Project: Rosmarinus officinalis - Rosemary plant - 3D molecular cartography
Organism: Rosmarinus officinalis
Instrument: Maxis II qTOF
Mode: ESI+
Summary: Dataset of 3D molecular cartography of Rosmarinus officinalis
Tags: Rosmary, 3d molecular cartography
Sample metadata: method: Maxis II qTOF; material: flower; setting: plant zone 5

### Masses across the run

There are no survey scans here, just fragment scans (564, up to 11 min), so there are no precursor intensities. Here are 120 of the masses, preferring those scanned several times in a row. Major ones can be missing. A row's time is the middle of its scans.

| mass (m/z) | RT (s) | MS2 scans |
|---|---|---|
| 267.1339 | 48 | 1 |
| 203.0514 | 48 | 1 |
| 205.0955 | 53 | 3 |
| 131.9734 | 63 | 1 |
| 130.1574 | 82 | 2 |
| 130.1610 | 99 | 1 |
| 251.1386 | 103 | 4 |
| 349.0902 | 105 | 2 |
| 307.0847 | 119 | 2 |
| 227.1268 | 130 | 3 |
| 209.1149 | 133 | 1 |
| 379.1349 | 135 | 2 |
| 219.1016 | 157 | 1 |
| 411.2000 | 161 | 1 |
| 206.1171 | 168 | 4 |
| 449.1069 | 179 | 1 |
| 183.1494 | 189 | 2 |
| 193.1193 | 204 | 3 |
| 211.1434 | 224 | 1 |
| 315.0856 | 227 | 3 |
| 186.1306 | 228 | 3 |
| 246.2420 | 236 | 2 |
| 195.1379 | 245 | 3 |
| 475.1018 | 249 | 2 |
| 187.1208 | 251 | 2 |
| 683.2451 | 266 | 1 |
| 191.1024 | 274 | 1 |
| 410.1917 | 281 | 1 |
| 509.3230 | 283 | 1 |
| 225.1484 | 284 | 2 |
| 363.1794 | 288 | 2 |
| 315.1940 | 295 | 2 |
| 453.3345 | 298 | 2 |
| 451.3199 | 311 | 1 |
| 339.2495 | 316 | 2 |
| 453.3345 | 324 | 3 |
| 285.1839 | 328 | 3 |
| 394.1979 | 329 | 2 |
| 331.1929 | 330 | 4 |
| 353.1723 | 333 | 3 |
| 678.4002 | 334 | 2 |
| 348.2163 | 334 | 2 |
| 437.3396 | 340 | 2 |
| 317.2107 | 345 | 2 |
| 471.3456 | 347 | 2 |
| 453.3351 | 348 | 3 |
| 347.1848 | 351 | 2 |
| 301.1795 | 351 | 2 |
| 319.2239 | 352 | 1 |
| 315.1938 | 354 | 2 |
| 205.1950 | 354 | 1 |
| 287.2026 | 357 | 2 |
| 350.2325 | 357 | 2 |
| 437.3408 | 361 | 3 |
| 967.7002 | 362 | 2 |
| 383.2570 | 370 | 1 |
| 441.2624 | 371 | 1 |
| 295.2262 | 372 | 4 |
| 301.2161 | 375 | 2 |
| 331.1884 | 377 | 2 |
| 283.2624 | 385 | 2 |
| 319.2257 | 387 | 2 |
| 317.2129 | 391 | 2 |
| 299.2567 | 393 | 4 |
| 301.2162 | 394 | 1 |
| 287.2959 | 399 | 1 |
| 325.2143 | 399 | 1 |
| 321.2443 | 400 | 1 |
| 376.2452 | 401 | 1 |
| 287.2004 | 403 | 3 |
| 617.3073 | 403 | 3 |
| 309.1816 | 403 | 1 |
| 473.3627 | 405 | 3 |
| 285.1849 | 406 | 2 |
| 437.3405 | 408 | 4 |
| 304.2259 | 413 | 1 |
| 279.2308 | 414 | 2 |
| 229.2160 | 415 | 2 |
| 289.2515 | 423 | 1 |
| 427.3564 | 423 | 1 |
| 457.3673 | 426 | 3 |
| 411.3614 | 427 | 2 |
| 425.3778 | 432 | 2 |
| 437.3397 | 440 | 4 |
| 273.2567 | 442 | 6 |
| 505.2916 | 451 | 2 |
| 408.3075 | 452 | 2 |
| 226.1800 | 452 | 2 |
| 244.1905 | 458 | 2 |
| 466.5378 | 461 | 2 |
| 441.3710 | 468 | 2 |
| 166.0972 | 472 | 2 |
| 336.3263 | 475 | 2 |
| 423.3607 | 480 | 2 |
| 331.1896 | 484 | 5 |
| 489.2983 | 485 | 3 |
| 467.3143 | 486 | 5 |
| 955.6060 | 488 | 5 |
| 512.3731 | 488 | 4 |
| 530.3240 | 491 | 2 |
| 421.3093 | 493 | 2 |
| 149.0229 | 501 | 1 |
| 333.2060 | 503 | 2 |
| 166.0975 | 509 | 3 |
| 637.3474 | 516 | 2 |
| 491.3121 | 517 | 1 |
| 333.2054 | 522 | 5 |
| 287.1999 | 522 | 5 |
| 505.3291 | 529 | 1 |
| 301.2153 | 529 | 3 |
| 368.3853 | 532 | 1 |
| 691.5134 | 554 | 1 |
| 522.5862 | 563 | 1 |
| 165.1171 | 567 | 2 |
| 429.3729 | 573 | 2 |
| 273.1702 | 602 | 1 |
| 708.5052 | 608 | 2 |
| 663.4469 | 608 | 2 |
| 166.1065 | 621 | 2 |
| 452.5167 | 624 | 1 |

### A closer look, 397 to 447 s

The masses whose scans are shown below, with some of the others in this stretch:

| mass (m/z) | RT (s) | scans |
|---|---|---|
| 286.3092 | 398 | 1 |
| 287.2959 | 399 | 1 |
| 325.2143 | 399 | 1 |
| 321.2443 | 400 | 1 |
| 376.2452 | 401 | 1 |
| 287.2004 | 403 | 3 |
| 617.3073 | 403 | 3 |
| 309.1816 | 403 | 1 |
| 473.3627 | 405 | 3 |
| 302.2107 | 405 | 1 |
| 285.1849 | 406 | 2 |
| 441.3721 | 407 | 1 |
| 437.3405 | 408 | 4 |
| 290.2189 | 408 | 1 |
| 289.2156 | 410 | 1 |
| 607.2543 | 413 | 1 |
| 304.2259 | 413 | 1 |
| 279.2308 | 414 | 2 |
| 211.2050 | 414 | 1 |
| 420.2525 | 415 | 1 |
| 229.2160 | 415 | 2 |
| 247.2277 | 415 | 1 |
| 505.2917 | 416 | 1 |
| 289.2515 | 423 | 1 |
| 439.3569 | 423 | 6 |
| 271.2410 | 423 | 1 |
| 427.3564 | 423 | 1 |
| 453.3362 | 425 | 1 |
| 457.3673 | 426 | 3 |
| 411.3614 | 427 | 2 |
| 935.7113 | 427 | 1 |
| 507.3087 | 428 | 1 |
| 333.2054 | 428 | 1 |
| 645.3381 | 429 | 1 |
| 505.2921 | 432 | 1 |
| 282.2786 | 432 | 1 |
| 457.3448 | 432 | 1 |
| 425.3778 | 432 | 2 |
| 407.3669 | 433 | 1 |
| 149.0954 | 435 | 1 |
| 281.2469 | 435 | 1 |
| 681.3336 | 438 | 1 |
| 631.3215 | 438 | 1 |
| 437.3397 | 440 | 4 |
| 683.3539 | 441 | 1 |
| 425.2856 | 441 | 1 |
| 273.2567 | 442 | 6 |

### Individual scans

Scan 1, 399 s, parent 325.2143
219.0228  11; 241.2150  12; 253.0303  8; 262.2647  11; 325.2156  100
Ion formula probably C20H30NaO2+. This ion alone may not settle the call.

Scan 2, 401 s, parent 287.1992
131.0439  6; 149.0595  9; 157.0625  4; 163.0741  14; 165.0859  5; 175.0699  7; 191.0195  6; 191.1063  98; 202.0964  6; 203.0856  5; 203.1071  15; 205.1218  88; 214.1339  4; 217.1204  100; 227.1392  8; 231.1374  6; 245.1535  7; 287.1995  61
Composition C19H27O2+; not identified further. Class: Prenol lipids.
Fragment ions: 287.1995 = C19H27O2+ (precursor) | 245.1535 = C16H21O2+ loss of C3H6 | 231.1374 = C15H19O2+ loss of C4H8 | 217.1204 = C14H17O2+ loss of C5H10 | 205.1218 = C13H17O2+ loss of C6H10 | 203.1071 = C13H15O2+ loss of C6H12 | 191.1063 = C12H15O2+ loss of C7H12 | 163.0741 = C10H11O2+ | 149.0595 = C9H9O2+

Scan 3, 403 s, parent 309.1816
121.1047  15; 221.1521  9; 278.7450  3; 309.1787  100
Composition C19H26NaO2+; not identified further. This ion alone may not settle the call.

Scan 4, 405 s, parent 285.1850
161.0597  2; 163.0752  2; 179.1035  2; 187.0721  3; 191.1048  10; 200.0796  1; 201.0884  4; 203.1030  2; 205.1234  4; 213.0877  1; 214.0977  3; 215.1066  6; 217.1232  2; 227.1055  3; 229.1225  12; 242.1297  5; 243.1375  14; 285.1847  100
Composition C19H25O2+; not identified further.
Fragment ions: 285.1847 = C19H25O2+ (precursor) | 243.1375 = C16H19O2+ loss of C3H6 | 229.1225 = C15H17O2+ loss of C4H8 | 227.1055 = C15H15O2+ loss of C4H10 | 217.1232 = C14H17O2+ loss of C5H8 | 215.1066 = C14H15O2+ loss of C5H10 | 205.1234 = C13H17O2+ loss of C6H8 | 191.1048 = C12H15O2+ loss of C7H10 | 163.0752 = C10H11O2+ | 161.0597 = C10H9O2+

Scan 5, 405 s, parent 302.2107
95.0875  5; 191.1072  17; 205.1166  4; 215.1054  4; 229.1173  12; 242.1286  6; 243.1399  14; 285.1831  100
Ion formula probably C19H28NO2+. This ion alone may not settle the call.
Fragment ions: 285.1831 = C19H25O2+ loss of NH3 | 215.1054 = C14H15O2+ loss of C5H13N | 191.1072 = C12H15O2+

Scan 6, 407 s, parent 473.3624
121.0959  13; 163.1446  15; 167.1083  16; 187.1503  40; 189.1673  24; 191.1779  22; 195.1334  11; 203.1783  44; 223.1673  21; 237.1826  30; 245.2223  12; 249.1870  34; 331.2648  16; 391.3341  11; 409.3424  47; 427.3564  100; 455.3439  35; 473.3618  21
Composition C30H49O4+; not identified further. Class: Prenol lipids.
Possible structures for C30H48O4 [M+H]+ (probability): Maslinic acid, CC1(C)CCC2(C(=O)O)CCC3(C)C(=CCC4C5(C)CC(O)C(O)C(C)(C)C5CCC43C)C2C1: 7% | alphitolic acid, C=C(C)C1CCC2(C(=O)O)CCC3(C)C(CCC4C5(C)CC(O)C(O)C(C)(C)C5CCC43C)C12: 4% | something else: 89%
Fragment ions: 473.3618 = C30H49O4+ (precursor) | 427.3564 = C29H47O2+ loss of CH2O2 | 409.3424 = C29H45O+ loss of CH2O2 + H2O | 391.3341 = C29H43+ | 331.2648 = C22H35O2+ | 237.1826 = C15H25O2+ | 223.1673 = C14H23O2+ | 203.1783 = C15H23+ | 191.1779 = C14H23+

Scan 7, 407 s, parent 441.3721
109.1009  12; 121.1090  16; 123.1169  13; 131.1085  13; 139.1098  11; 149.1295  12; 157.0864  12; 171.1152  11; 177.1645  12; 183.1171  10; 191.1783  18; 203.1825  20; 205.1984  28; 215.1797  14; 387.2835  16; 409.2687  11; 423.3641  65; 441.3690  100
Composition C30H49O2+; not identified further.

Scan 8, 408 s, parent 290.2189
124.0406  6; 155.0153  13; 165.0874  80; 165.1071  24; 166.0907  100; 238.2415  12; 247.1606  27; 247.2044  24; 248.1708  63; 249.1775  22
Ion formula probably C19H29O2+. The selected precursor is its M+1 isotope peak.

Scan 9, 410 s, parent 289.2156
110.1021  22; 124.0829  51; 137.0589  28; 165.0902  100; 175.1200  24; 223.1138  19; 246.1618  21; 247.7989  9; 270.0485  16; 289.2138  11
C19H29O2+; most likely C19H28O2 as [M+H]+. No structure assigned. A better scan would help confirm this.
Possible structures for C19H28O2 [M+H]+ (probability): Cannabigerovarin, CCCc1cc(O)c(CC=C(C)CCC=C(C)C)c(O)c1: 21% | CC(C)=CCCC1(C)CCc2c(C)c(O)c(C)c(C)c2O1: 6% | COc1cc(CC=C(C)CCC=C(C)C)c(OC)cc1C: 4% | something else: 69%
Fragment ions: 289.2138 = C19H29O2+ (precursor) | 165.0902 = C10H13O2+ | 137.0589 = C8H9O2+

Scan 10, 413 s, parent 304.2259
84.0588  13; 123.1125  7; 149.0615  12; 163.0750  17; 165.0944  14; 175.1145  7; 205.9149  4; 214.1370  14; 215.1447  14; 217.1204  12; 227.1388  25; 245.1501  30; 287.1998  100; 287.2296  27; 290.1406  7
Ion formula probably C19H30NO2+.

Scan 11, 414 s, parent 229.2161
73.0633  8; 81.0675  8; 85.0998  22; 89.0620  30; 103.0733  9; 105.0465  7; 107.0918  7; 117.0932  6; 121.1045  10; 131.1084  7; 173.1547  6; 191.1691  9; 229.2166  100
C14H29O2+; most likely C14H28O2 as [M+H]+. No structure assigned.

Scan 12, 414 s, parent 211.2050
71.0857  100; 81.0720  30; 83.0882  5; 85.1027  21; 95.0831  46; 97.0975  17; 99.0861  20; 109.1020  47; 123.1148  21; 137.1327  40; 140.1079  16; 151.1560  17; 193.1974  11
Composition C14H27O+; not identified further. A better scan would help confirm this.

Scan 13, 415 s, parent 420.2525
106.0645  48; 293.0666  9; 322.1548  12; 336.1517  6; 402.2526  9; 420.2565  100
Ranked ion formulas (unconfirmed): C27H34NO3+, score 0.23. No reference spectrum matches.

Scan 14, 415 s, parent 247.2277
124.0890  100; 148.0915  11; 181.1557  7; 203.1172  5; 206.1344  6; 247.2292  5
Ion formula probably C14H31O3+. This ion alone may not settle the call.

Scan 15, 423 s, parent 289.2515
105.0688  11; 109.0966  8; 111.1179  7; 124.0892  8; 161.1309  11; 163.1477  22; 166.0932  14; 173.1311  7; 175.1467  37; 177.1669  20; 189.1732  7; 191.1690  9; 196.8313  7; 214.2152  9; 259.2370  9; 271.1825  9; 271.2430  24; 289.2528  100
C20H33O+; most likely C20H32O as [M+H]+. No structure assigned.
Fragment ions: 289.2528 = C20H33O+ (precursor) | 271.2430 = C20H31+ loss of H2O | 175.1467 = C13H19+ | 173.1311 = C13H17+ | 163.1477 = C12H19+ | 161.1309 = C12H17+ | 111.1179 = C8H15+ | 105.0688 = C8H9+

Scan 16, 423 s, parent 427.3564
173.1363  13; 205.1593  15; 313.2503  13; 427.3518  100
Ion formula probably C29H47O2+.
Fragment ions: 427.3518 = C29H47O2+ (precursor) | 313.2503 = C22H33O+ | 205.1593 = C14H21O+

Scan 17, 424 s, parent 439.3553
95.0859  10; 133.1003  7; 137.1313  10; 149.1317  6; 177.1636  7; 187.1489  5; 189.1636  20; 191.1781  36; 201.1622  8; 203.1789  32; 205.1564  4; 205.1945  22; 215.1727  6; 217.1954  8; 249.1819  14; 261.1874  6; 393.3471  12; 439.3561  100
Composition C30H47O2+; not identified further. Class: Prenol lipids.
Fragment ions: 439.3561 = C30H47O2+ (precursor) | 393.3471 = C29H45+ loss of CH2O2 | 249.1819 = C16H25O2+ | 217.1954 = C16H25+ | 205.1945 = C15H25+ | 205.1564 = C14H21O+ | 203.1789 = C15H23+ | 201.1622 = C15H21+ | 191.1781 = C14H23+ | 189.1636 = C14H21+ | 187.1489 = C14H19+ | 177.1636 = C13H21+ | 149.1317 = C11H17+ | 137.1313 = C10H17+ | 133.1003 = C10H13+ | 95.0859 = C7H11+

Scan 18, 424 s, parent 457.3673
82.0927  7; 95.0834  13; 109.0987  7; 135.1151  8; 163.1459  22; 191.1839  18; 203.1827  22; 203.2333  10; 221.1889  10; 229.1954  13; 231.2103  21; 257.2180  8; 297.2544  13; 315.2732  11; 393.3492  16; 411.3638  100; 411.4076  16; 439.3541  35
C30H49O3+; most likely C30H48O3 as [M+H]+. No structure assigned. Class: Prenol lipids.
Possible structures for C30H48O3 [M+H]+ (probability): Oleanolic acid, CC1(C)CCC2(C(=O)O)CCC3(C)C(=CCC4C5(C)CCC(O)C(C)(C)C5CCC43C)C2C1: 26% | Ursolic acid, CC1CCC2(C(=O)O)CCC3(C)C(=CCC4C5(C)CCC(O)C(C)(C)C5CCC43C)C2C1C: 12% | Betulinic Acid, C=C(C)C1CCC2(C(=O)O)CCC3(C)C(CCC4C5(C)CCC(O)C(C)(C)C5CCC43C)C12: 10% | 28-oxoallobetulin, CC1(C)CCC23CCC4(C)C(CCC5C6(C)CCC(O)C(C)(C)C6CCC54C)C2C1OC3=O: 7% | CC1C(=O)CCC2C1(C)CCC1C2(C)CCC2(C)C3CC(C)(C)CCC3(C(=O)O)CCC12C: 5% | something else: 40%
Fragment ions: 439.3541 = C30H47O2+ loss of H2O | 411.3638 = C29H47O+ loss of CH2O2 | 393.3492 = C29H45+ loss of CH2O2 + H2O | 297.2544 = C22H33+ | 231.2103 = C17H27+ | 229.1954 = C17H25+ | 221.1889 = C15H25O+ | 135.1151 = C10H15+

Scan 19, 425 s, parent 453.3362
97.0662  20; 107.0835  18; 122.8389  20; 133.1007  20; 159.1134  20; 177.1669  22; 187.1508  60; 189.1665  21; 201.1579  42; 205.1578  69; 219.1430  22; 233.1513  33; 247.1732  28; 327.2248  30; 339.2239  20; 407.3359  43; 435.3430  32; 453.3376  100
Ion formula probably C30H45O3+. Much of the strong signal is not assigned to this ion.

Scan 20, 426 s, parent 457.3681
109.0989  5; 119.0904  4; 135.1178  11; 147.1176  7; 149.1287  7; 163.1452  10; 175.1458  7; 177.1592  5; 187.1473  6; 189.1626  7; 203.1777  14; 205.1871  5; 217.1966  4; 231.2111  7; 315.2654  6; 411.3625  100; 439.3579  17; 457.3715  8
C30H49O3+; most likely C30H48O3 as [M+H]+. No structure assigned. Class: Prenol lipids.
Possible structures for C30H48O3 [M+H]+ (probability): Ursolic acid, CC1CCC2(C(=O)O)CCC3(C)C(=CCC4C5(C)CCC(O)C(C)(C)C5CCC43C)C2C1C: 14% | CC(C)C1CCC2(C(=O)O)CCC3(C)C(CCC4C5(C)CCC(=O)C(C)(C)C5CCC43C)C12: 11% | Oleanolic acid, CC1(C)CCC2(C(=O)O)CCC3(C)C(=CCC4C5(C)CCC(O)C(C)(C)C5CCC43C)C2C1: 8% | Bacosine, C=C(C)C1CCC2(C)CCC3(C(=O)O)C(CCC4C5(C)CCC(O)C(C)(C)C5CCC43C)C12: 4% | 28-oxoallobetulin, CC1(C)CCC23CCC4(C)C(CCC5C6(C)CCC(O)C(C)(C)C6CCC54C)C2C1OC3=O: 4% | something else: 59%
Fragment ions: 457.3715 = C30H49O3+ (precursor) | 439.3579 = C30H47O2+ loss of H2O | 411.3625 = C29H47O+ loss of CH2O2 | 315.2654 = C22H35O+ | 231.2111 = C17H27+ | 203.1777 = C15H23+ | 189.1626 = C14H21+ | 187.1473 = C14H19+ | 147.1176 = C11H15+ | 135.1178 = C10H15+

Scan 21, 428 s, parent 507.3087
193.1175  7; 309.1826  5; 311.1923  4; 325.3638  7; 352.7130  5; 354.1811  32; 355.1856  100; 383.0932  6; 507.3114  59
C30H44NaO5+; most likely C30H44O5 as [M+Na]+. No structure assigned. A better scan would help confirm this.
Fragment ions: 507.3114 = C30H44NaO5+ (precursor) | 355.1856 = C20H28NaO4+ | 193.1175 = C10H18NaO2+

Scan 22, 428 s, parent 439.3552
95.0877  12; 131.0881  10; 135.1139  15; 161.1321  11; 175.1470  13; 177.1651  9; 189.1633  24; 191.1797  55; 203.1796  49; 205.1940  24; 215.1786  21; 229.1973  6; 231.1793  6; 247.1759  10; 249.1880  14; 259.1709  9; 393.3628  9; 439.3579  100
Appears at about the same time as scan 18, and the two masses fit one molecule, C30H48O3, as [M+H]+ there and [M+H-H2O]+ here. So this ion is probably C30H47O2+.
Fragment ions: 439.3579 = C30H47O2+ (precursor) | 259.1709 = C17H23O2+ | 215.1786 = C16H23+ | 205.1940 = C15H25+ | 203.1796 = C15H23+ | 191.1797 = C14H23+ | 189.1633 = C14H21+ | 175.1470 = C13H19+ | 161.1321 = C12H17+

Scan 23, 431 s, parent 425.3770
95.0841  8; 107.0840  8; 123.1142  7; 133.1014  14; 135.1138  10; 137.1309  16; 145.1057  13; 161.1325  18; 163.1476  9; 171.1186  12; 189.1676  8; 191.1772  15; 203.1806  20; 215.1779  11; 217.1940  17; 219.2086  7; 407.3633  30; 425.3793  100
Composition C30H49O+; not identified further. Class: Prenol lipids.
Fragment ions: 425.3793 = C30H49O+ (precursor) | 407.3633 = C30H47+ loss of H2O | 219.2086 = C16H27+ | 217.1940 = C16H25+ | 215.1779 = C16H23+ | 203.1806 = C15H23+ | 191.1772 = C14H23+ | 163.1476 = C12H19+ | 161.1325 = C12H17+ | 137.1309 = C10H17+ | 133.1014 = C10H13+ | 107.0840 = C8H11+ | 95.0841 = C7H11+

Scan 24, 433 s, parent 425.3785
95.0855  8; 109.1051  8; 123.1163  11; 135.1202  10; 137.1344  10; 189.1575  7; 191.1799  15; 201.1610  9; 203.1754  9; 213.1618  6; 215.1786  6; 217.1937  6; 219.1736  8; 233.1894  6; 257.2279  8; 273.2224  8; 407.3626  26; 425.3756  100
Composition C30H49O+; not identified further. Class: Prenol lipids.
Fragment ions: 425.3756 = C30H49O+ (precursor) | 407.3626 = C30H47+ loss of H2O | 273.2224 = C19H29O+ | 257.2279 = C19H29+ | 233.1894 = C16H25O+ | 219.1736 = C15H23O+ | 217.1937 = C16H25+ | 215.1786 = C16H23+ | 213.1618 = C16H21+ | 191.1799 = C14H23+ | 123.1163 = C9H15+ | 95.0855 = C7H11+

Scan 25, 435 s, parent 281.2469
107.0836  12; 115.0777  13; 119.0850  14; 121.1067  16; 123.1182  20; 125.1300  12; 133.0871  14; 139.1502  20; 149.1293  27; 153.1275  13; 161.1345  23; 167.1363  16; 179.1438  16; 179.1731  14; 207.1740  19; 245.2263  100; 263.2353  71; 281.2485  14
C18H33O2+; most likely C18H32O2 as [M+H]+. No structure assigned.
Fragment ions: 281.2485 = C18H33O2+ (precursor) | 263.2353 = C18H31O+ loss of H2O | 245.2263 = C18H29+ loss of 2 H2O | 207.1740 = C14H23O+ loss of C4H10O | 179.1438 = C12H19O+ | 153.1275 = C10H17O+ | 119.0850 = C9H11+

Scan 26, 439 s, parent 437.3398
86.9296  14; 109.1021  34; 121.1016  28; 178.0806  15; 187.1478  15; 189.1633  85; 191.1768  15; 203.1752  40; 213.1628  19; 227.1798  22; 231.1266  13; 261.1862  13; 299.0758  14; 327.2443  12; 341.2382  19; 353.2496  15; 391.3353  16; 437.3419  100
Composition C30H45O2+; not identified further. Class: Prenol lipids.
Fragment ions: 437.3419 = C30H45O2+ (precursor) | 391.3353 = C29H43+ loss of CH2O2 | 353.2496 = C24H33O2+ loss of C6H12 | 261.1862 = C17H25O2+ | 227.1798 = C17H23+ | 213.1628 = C16H21+ | 189.1633 = C14H21+ | 187.1478 = C14H19+ | 121.1016 = C9H13+ | 109.1021 = C8H13+

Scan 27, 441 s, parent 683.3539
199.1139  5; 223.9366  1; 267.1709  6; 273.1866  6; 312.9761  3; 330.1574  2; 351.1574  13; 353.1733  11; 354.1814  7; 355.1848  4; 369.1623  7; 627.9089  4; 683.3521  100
Ion formula probably C40H52NaO8+.
Fragment ions: 683.3521 = C40H52NaO8+ (precursor) | 355.1848 = C20H28NaO4+ | 273.1866 = C18H25O2+ | 267.1709 = C17H24NaO+

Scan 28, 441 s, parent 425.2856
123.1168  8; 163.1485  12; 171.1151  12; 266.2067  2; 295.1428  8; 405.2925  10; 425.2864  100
Ion formula probably C22H42NaO6+. This ion alone may not settle the call.
Fragment ions: 425.2864 = C22H42NaO6+ (precursor) | 163.1485 = C12H19+ | 123.1168 = C9H15+

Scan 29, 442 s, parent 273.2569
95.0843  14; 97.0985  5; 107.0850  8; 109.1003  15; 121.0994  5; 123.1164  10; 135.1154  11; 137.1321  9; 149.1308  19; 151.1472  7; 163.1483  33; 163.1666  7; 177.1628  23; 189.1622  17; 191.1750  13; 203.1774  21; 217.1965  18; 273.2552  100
Composition C20H33+; not identified further. A better scan would help confirm this.
Fragment ions: 273.2552 = C20H33+ (precursor) | 217.1965 = C16H25+ loss of C4H8 | 203.1774 = C15H23+ loss of C5H10 | 189.1622 = C14H21+ loss of C6H12 | 177.1628 = C13H21+ loss of C7H12 | 163.1483 = C12H19+ | 151.1472 = C11H19+ | 149.1308 = C11H17+ | 137.1321 = C10H17+ | 135.1154 = C10H15+ | 123.1164 = C9H15+ | 121.0994 = C9H13+ | 109.1003 = C8H13+ | 107.0850 = C8H11+ | 95.0843 = C7H11+

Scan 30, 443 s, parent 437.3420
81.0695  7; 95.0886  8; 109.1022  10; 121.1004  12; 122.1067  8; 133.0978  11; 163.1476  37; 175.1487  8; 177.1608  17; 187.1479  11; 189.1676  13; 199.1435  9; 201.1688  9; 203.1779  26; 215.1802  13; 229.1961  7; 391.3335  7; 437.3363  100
Composition C30H45O2+; not identified further. Class: Prenol lipids.
Fragment ions: 437.3363 = C30H45O2+ (precursor) | 391.3335 = C29H43+ loss of CH2O2 | 229.1961 = C17H25+ | 215.1802 = C16H23+ | 203.1779 = C15H23+ | 187.1479 = C14H19+ | 175.1487 = C13H19+ | 163.1476 = C12H19+ | 121.1004 = C9H13+ | 109.1022 = C8H13+ | 81.0695 = C6H9+

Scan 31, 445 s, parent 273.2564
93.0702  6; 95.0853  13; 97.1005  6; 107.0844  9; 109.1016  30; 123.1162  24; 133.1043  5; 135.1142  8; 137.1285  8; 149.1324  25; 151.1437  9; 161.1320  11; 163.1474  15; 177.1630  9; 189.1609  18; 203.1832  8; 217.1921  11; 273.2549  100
Composition C20H33+; not identified further.
Fragment ions: 273.2549 = C20H33+ (precursor) | 177.1630 = C13H21+ loss of C7H12 | 163.1474 = C12H19+ | 161.1320 = C12H17+ | 149.1324 = C11H17+ | 123.1162 = C9H15+ | 109.1016 = C8H13+ | 107.0844 = C8H11+ | 97.1005 = C7H13+ | 95.0853 = C7H11+ | 93.0702 = C7H9+

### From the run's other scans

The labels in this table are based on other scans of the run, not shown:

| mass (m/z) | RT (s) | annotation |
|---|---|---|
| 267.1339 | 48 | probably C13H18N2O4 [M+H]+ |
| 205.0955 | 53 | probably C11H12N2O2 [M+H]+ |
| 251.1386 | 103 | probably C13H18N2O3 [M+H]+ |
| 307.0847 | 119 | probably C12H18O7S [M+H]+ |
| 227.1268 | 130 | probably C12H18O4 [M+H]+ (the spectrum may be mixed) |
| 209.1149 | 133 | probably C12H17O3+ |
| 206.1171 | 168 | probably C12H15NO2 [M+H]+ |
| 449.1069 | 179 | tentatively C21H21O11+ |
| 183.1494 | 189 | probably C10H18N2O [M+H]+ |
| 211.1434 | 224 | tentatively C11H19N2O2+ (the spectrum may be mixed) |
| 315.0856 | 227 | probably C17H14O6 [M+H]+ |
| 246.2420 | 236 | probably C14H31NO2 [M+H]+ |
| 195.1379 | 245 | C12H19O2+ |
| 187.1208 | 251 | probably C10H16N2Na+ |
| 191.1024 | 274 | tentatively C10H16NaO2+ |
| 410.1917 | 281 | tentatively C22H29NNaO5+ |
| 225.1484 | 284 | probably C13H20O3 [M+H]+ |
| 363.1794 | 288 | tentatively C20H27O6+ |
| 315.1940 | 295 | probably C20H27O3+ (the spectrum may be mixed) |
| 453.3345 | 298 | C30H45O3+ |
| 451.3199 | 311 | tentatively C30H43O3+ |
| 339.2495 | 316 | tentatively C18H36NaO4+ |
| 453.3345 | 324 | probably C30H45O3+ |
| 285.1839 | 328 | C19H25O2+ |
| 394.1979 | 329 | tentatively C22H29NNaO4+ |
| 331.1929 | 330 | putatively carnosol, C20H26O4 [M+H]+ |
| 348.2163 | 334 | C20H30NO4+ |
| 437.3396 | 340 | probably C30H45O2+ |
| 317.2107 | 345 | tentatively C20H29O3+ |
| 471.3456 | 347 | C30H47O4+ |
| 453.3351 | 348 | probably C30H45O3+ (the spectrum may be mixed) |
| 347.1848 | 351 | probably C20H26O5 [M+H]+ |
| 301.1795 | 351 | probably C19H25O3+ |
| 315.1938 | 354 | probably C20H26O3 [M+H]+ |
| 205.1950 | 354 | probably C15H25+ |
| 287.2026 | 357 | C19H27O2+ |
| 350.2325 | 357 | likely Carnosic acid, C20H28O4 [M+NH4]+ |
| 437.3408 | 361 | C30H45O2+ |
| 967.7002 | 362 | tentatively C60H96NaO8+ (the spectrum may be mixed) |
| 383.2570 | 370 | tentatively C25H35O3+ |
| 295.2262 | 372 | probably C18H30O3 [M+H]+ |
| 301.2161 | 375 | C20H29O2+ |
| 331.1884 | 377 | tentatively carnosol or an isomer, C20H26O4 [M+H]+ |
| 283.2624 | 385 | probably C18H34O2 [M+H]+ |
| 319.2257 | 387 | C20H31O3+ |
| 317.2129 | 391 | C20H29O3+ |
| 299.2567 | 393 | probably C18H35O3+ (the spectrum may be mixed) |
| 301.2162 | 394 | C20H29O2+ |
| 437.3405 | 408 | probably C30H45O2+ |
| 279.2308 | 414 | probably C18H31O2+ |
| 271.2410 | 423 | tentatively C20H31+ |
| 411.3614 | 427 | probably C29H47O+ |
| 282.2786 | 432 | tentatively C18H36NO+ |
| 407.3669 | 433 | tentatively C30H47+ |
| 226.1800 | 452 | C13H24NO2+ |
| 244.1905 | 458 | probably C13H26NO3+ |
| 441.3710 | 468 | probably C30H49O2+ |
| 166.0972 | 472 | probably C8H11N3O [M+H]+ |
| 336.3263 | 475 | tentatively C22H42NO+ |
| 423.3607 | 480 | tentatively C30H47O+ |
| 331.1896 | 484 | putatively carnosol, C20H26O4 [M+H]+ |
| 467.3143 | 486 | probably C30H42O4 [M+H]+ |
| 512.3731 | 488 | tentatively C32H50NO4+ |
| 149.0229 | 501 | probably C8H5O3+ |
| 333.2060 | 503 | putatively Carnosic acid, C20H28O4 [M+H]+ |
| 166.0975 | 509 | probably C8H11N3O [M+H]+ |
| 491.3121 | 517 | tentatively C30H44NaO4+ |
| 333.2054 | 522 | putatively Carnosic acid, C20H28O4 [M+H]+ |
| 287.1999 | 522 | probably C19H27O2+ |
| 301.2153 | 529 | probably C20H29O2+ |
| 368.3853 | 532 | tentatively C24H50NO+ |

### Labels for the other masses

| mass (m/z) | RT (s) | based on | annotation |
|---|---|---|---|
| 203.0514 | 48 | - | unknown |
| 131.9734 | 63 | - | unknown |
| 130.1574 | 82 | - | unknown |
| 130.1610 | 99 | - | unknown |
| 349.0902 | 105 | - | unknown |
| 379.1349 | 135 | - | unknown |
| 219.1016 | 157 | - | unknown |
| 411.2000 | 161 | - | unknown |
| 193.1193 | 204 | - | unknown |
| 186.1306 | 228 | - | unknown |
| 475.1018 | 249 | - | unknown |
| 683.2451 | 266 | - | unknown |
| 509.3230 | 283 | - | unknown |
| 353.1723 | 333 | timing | probably [M+Na]+ of the molecule that gives 331.1929 (putatively carnosol) |
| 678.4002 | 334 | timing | probably [2M+NH4]+ of the molecule that gives 331.1929 (putatively carnosol) |
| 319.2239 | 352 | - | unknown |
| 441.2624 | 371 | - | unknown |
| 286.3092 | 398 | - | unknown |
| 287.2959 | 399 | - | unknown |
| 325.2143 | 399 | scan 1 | tentatively C20H30NaO2+ |
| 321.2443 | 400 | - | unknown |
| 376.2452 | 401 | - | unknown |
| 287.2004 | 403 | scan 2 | C19H27O2+ |
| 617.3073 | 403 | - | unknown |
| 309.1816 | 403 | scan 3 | probably C19H26NaO2+ |
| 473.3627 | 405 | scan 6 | C30H49O4+ |
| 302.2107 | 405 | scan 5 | tentatively C19H28NO2+ |
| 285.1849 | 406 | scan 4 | C19H25O2+ |
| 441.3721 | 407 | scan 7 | probably C30H49O2+ |
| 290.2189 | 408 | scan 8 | perhaps an isotope peak of C19H29O2+ |
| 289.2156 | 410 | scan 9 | probably C19H28O2 [M+H]+ |
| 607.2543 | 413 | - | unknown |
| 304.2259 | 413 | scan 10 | tentatively C19H30NO2+ |
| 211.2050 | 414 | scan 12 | probably C14H27O+ |
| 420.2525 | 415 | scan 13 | unknown |
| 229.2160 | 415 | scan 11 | probably C14H28O2 [M+H]+ |
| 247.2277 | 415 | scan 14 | tentatively C14H31O3+ |
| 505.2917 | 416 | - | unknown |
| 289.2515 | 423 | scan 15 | probably C20H32O [M+H]+ |
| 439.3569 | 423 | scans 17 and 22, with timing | probably [M+H-H2O]+ of the molecule that gives 457.3673 (C30H48O3) |
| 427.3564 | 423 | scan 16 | tentatively C29H47O2+ |
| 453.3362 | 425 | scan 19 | tentatively C30H45O3+ (the spectrum may be mixed) |
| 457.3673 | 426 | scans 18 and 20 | probably C30H48O3 [M+H]+ |
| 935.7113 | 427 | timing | probably [2M+Na]+ of the molecule that gives 457.3673 (C30H48O3) |
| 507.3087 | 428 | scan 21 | probably C30H44O5 [M+Na]+ |
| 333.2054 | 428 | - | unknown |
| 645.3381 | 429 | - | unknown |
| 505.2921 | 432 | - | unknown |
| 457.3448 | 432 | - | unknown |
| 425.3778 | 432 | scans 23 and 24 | C30H49O+ |
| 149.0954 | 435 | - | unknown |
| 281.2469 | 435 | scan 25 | probably C18H32O2 [M+H]+ |
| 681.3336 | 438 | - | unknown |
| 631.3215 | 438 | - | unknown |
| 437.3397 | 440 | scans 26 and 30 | C30H45O2+ |
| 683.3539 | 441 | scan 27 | tentatively C40H52NaO8+ |
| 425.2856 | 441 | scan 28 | tentatively C22H42NaO6+ |
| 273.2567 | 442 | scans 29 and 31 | probably C20H33+ |
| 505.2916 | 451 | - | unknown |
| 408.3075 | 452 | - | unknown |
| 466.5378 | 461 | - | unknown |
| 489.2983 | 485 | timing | probably [M+Na]+ of the molecule that gives 467.3143 (C30H42O4) |
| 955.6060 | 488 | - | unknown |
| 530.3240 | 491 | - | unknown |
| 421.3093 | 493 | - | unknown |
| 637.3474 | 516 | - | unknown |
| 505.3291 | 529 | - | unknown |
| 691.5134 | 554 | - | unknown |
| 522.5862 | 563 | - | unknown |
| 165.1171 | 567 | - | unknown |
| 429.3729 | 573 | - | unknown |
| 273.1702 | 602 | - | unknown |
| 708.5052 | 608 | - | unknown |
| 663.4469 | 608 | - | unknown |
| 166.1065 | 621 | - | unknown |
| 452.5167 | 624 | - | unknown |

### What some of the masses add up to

- At 330 s, 3 masses probably come from one molecule, putatively carnosol (C20H26O4): 331.1929 [M+H]+, 353.1723 [M+Na]+ and 678.4002 [2M+NH4]+.
- At 426 s, 3 masses probably come from one molecule, C30H48O3: 457.3673 [M+H]+, 439.3569 [M+H-H2O]+ and 935.7113 [2M+Na]+.
- At 486 s, 2 masses probably come from one molecule, C30H42O4: 467.3143 [M+H]+ and 489.2983 [M+Na]+.